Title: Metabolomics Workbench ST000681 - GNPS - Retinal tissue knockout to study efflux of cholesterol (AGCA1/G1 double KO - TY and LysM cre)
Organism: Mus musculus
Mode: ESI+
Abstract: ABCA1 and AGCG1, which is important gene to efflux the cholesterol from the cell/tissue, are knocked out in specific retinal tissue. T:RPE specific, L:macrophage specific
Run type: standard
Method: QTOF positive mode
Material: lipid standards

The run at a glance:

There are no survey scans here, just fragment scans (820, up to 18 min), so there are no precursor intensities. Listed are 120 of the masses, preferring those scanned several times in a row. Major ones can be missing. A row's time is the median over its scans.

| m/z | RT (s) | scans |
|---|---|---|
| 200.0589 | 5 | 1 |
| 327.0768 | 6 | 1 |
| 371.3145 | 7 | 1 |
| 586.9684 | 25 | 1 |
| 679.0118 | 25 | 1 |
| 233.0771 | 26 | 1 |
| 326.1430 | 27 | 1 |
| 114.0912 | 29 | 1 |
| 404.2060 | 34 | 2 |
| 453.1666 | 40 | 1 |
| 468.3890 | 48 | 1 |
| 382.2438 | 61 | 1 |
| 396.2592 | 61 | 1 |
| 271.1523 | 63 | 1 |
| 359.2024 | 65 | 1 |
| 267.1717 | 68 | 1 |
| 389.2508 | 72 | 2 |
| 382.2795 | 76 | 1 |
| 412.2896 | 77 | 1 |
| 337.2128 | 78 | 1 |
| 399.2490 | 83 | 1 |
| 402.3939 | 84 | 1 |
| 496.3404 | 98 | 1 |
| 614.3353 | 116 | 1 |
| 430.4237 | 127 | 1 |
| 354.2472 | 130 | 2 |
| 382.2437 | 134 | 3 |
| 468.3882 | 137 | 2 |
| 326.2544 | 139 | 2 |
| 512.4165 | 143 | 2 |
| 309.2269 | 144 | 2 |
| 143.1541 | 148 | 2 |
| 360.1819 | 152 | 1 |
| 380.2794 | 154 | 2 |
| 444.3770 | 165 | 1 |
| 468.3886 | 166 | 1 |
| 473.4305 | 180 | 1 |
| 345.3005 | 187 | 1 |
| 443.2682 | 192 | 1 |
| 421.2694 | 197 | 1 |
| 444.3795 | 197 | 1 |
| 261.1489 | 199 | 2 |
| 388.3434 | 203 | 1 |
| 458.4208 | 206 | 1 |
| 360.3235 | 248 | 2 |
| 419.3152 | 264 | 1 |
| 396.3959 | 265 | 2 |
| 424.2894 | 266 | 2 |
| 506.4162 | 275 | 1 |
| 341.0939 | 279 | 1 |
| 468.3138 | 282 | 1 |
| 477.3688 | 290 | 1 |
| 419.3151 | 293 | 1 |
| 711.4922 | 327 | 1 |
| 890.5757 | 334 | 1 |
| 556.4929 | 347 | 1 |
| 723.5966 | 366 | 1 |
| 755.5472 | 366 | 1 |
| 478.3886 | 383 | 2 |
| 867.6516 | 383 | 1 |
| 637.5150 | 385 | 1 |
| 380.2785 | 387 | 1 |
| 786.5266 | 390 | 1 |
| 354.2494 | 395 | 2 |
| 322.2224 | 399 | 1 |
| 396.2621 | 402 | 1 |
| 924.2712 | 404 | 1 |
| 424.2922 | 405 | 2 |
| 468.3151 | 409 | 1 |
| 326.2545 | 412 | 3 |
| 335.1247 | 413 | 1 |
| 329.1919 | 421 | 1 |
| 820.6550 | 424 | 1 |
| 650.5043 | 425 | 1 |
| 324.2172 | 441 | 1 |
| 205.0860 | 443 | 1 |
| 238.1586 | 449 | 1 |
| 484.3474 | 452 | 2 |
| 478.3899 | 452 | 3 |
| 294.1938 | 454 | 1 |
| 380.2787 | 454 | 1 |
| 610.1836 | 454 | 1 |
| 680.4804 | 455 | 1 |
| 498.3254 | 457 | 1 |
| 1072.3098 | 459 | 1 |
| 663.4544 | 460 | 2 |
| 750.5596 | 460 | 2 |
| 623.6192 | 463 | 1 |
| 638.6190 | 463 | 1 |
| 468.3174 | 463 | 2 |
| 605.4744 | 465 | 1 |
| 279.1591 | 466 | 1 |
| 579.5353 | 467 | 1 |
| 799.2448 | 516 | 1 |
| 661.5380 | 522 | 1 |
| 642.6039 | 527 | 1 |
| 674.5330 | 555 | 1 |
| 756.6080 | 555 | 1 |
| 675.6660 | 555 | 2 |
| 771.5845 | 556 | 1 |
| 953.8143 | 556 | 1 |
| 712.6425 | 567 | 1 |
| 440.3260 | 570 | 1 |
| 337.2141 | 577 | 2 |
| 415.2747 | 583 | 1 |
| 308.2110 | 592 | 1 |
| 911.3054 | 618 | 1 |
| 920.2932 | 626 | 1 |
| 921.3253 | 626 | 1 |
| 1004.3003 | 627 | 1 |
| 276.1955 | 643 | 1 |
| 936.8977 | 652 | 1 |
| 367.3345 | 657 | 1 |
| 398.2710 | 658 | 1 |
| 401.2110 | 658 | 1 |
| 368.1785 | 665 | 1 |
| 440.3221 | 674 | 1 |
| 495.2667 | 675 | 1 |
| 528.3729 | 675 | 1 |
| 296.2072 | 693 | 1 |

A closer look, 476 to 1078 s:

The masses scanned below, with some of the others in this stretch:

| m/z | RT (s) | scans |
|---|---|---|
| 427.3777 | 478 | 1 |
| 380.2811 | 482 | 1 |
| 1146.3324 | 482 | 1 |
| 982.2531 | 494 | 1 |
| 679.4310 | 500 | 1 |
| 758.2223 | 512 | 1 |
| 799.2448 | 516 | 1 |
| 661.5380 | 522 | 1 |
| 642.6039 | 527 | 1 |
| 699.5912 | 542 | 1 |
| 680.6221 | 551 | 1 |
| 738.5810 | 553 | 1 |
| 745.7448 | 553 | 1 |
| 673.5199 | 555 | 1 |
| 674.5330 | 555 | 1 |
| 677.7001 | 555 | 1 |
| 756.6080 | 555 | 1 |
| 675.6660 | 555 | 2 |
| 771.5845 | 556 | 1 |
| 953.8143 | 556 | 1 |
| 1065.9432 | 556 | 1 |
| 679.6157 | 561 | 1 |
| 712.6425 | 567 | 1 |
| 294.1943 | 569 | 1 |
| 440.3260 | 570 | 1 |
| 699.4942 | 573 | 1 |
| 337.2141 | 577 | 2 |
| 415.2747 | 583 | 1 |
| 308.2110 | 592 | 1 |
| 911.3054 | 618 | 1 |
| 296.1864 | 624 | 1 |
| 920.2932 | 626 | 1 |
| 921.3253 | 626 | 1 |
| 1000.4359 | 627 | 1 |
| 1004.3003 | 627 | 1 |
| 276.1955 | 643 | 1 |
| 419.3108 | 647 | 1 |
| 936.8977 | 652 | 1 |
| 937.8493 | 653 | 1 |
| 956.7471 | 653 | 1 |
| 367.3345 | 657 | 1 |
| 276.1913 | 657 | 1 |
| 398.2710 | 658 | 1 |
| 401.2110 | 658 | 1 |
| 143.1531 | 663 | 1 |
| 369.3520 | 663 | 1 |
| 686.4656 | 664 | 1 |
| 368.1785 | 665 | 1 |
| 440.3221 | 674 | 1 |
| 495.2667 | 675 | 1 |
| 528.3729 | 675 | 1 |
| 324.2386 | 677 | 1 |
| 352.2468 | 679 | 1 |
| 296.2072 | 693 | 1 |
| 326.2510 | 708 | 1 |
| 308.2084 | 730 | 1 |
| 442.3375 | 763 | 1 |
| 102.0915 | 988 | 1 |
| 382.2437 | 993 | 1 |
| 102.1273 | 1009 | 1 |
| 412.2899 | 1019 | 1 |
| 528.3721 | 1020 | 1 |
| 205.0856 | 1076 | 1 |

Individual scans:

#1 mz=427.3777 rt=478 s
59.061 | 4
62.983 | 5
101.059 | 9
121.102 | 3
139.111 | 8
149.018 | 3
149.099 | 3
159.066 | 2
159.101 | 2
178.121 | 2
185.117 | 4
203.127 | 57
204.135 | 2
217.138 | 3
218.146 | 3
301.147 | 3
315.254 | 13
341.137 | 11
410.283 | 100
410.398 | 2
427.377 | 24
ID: Likely formula C26H50O4 ([M+H]+, ion C26H51O4+).

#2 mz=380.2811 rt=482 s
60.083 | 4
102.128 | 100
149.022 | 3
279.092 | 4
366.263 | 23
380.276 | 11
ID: Tentative composition C22H38NO4+. This scan alone may not settle the call. Confidence 0.70.
Peaks:
- m/z 102.128 C6H16N+
- m/z 366.263 C21H36NO4+ (loss of CH2)
- m/z 380.276 C22H38NO4+ (precursor)

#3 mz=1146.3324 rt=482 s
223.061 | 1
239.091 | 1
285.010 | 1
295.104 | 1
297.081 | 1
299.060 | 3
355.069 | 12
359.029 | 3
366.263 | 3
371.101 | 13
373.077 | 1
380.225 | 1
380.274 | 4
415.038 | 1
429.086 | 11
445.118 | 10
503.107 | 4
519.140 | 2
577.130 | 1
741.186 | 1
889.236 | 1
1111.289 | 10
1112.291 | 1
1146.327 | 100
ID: Likely siloxane background ion. Confidence 0.95.

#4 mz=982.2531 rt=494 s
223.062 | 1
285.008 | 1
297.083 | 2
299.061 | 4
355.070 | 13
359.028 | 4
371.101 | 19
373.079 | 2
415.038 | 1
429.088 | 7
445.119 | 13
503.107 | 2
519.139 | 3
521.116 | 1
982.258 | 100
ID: Likely siloxane background ion. Confidence 0.95.

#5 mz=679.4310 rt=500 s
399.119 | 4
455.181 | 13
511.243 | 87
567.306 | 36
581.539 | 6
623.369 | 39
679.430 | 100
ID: Tentative formulas, best first: C40H59N2O7+ 0.09. Precursor loses C4H8 to 623.369.

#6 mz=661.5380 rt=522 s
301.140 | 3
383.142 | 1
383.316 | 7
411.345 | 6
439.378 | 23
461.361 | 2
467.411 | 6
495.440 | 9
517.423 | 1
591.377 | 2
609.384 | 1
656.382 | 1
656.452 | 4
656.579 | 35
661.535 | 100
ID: Ion formula C39H74NaO6+; adduct and structure open. Confidence 0.99. Class: Glycerolipids.
Peaks:
- m/z 383.316 C23H43O4+
- m/z 461.361 C27H50NaO4+
- m/z 467.411 C29H55O4+
- m/z 661.535 C39H74NaO6+ (precursor)

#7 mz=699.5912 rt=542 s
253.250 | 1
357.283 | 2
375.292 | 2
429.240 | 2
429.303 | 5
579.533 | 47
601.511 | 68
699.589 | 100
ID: Likely inorganic or metal-containing ion. Confidence 0.80.

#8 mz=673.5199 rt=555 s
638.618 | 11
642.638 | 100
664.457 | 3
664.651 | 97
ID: Likely inorganic or metal-containing ion. Confidence 0.65.

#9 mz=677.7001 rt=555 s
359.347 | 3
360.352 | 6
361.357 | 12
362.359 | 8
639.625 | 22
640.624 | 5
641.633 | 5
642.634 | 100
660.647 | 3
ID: Likely inorganic or metal-containing ion. Confidence 0.80.

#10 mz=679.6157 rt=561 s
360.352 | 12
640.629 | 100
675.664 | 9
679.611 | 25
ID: Likely inorganic or metal-containing ion. Confidence 0.65.

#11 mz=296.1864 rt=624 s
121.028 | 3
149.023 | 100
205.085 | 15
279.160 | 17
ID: Likely Dibutyl phthalate, CCCCOC(=O)c1ccccc1C(=O)OCCCC or a close isomer (C16H22O4, [M+NH4]+). Confidence 0.90. Class: Benzene and substituted derivatives.
Peaks:
- m/z 149.023 C8H5O3+
- m/z 279.160 C16H23O4+ (loss of NH3)
Possible structures for C16H22O4 [M+NH4]+ (probability):
- Dibutyl phthalate, CCCCOC(=O)c1ccccc1C(=O)OCCCC: 45%
- Diisobutyl phthalate, CC(C)COC(=O)c1ccccc1C(=O)OCC(C)C: 3%
- something else: 52%

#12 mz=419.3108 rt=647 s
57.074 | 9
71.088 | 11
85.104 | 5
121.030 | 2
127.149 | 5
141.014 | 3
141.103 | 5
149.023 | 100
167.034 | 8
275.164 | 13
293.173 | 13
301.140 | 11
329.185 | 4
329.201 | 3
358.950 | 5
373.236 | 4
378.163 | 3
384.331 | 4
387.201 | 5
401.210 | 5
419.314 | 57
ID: Small ions: 141.103 C7H13N2O+, 127.149 C9H19+.

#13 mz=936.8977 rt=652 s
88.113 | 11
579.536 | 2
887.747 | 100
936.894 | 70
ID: Tentative composition C59H118NO6+. Much of the strong signal is not assigned to this ion.

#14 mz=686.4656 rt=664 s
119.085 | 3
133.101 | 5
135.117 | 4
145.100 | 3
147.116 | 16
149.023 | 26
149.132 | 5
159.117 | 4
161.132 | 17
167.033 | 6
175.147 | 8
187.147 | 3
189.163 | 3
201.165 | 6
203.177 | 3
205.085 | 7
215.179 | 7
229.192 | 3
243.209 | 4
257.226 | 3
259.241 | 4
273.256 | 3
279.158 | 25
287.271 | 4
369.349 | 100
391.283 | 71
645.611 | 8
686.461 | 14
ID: Tentative formulas, best first: C40H64NO8+ 0.15. Small ions: 161.132 C12H17+, 149.132 C11H17+, 147.116 C11H15+, 133.101 C10H13+.

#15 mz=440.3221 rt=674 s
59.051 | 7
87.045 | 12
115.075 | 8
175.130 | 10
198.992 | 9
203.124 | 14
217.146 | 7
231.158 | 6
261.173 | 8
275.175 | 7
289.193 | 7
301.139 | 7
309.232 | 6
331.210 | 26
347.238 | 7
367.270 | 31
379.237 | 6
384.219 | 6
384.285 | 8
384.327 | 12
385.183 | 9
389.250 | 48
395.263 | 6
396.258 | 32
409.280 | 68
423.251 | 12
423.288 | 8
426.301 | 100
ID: Precursor loses CH5N to 409.280. Small ions: 115.075 C6H11O2+.

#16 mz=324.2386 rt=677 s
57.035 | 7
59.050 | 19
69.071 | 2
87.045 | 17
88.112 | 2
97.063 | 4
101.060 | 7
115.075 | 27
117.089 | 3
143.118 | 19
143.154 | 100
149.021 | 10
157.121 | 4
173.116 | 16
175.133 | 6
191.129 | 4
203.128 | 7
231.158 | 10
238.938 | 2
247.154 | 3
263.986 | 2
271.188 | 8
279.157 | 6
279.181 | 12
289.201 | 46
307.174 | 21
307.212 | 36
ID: Tentative formulas, best first: C16H30N5O2+ 0.35. Precursor loses NH3 to 307.212, H2O + NH3 to 289.201, C2H7N to 279.181. Small ions: 143.154 C8H19N2+, 143.118 C7H15N2O+, 115.075 C6H11O2+, 101.060 C5H9O2+.

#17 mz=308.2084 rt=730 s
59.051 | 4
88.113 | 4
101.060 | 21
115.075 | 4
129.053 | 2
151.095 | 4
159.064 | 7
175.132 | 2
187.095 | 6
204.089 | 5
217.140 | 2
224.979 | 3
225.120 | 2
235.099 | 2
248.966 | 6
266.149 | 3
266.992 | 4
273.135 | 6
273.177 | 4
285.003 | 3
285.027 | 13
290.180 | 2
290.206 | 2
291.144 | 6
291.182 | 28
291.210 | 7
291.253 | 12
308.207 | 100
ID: Tentative composition C14H30NO6+. This spectrum alone may not be enough to confirm it.

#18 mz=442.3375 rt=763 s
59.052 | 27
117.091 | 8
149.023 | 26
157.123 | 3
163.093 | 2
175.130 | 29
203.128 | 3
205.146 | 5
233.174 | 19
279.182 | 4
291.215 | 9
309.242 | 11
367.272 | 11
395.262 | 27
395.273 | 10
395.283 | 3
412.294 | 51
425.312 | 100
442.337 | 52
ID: Precursor loses NH3 to 425.312. Small ions: 117.091 C6H13O2+.

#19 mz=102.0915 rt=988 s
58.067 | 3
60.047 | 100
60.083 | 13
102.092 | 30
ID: Tentative composition C5H12NO+. Much of the strong signal is not assigned to this ion.

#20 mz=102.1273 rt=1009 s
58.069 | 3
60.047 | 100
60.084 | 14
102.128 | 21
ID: Tentative composition C6H16N+. Much of the strong signal is not assigned to this ion.

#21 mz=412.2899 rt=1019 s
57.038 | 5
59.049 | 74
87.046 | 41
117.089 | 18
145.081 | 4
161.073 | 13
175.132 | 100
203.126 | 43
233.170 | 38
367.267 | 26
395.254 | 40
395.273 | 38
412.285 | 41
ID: Precursor loses CH3NO to 367.267. Small ions: 59.049 C3H7O+.

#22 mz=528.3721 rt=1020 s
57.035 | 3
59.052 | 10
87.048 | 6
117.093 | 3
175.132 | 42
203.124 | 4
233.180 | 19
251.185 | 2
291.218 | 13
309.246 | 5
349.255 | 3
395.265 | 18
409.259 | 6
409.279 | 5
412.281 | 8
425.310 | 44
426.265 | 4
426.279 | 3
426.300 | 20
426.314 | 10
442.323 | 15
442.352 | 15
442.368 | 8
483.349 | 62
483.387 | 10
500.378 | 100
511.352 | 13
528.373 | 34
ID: Precursor loses CO to 500.378, CH3NO to 483.349.

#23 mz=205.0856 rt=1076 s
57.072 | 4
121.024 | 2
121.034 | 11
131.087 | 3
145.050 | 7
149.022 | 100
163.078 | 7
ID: Tentative composition C12H13O3+. This scan alone may not settle the call. Much of the strong signal is not assigned to this ion.

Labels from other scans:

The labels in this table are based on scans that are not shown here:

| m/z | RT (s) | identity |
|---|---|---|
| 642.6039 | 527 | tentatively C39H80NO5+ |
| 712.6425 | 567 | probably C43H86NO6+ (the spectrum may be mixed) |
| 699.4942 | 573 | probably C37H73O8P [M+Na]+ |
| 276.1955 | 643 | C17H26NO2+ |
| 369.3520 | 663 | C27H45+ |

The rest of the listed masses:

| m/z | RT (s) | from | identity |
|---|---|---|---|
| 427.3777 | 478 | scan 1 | probably C26H50O4 [M+H]+ |
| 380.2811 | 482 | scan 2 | tentatively C22H38NO4+ |
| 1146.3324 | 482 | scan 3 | probably a siloxane background ion |
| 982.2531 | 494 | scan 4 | probably a siloxane background ion |
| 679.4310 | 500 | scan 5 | not assigned |
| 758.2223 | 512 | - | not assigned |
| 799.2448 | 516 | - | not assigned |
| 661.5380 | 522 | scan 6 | C39H74NaO6+ |
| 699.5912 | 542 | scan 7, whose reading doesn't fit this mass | not assigned |
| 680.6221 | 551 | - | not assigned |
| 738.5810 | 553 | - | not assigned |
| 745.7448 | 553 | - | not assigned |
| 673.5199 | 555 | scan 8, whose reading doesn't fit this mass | not assigned |
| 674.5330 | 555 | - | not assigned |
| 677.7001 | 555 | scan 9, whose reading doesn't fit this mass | not assigned |
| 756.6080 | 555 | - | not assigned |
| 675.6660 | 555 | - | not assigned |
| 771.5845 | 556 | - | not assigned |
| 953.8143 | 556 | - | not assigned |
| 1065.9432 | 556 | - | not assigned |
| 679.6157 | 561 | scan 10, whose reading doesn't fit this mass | not assigned |
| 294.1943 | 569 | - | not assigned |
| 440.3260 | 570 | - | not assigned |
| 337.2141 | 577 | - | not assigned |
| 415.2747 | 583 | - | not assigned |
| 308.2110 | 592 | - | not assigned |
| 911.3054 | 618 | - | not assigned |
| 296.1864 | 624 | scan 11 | likely Dibutyl phthalate or an isomer, C16H22O4 [M+NH4]+, usually a lab contaminant |
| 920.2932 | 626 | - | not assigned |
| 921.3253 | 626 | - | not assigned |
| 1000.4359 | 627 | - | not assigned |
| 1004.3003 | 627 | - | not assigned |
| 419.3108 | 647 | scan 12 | not assigned |
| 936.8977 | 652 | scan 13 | tentatively C59H118NO6+ (the spectrum may be mixed) |
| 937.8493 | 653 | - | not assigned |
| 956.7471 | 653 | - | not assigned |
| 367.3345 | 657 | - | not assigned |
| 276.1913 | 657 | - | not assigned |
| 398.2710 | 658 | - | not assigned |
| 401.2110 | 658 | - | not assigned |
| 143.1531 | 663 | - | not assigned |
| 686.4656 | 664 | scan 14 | not assigned |
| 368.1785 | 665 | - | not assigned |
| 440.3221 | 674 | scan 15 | not assigned |
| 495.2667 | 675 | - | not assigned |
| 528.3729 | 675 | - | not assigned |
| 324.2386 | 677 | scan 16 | not assigned |
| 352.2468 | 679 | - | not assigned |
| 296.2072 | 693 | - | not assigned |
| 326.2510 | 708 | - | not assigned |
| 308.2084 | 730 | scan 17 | tentatively C14H30NO6+ |
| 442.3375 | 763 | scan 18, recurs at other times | not assigned (perhaps background, or a peak's tail) |
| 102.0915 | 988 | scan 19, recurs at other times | tentatively C5H12NO+ (the spectrum may be mixed) (perhaps background, or a peak's tail) |
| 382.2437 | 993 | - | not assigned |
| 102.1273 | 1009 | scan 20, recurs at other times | tentatively C6H16N+ (the spectrum may be mixed) (perhaps background, or a peak's tail) |
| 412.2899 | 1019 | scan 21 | not assigned |
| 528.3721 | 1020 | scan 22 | not assigned |
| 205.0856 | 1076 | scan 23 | tentatively C12H13O3+ (the spectrum may be mixed) |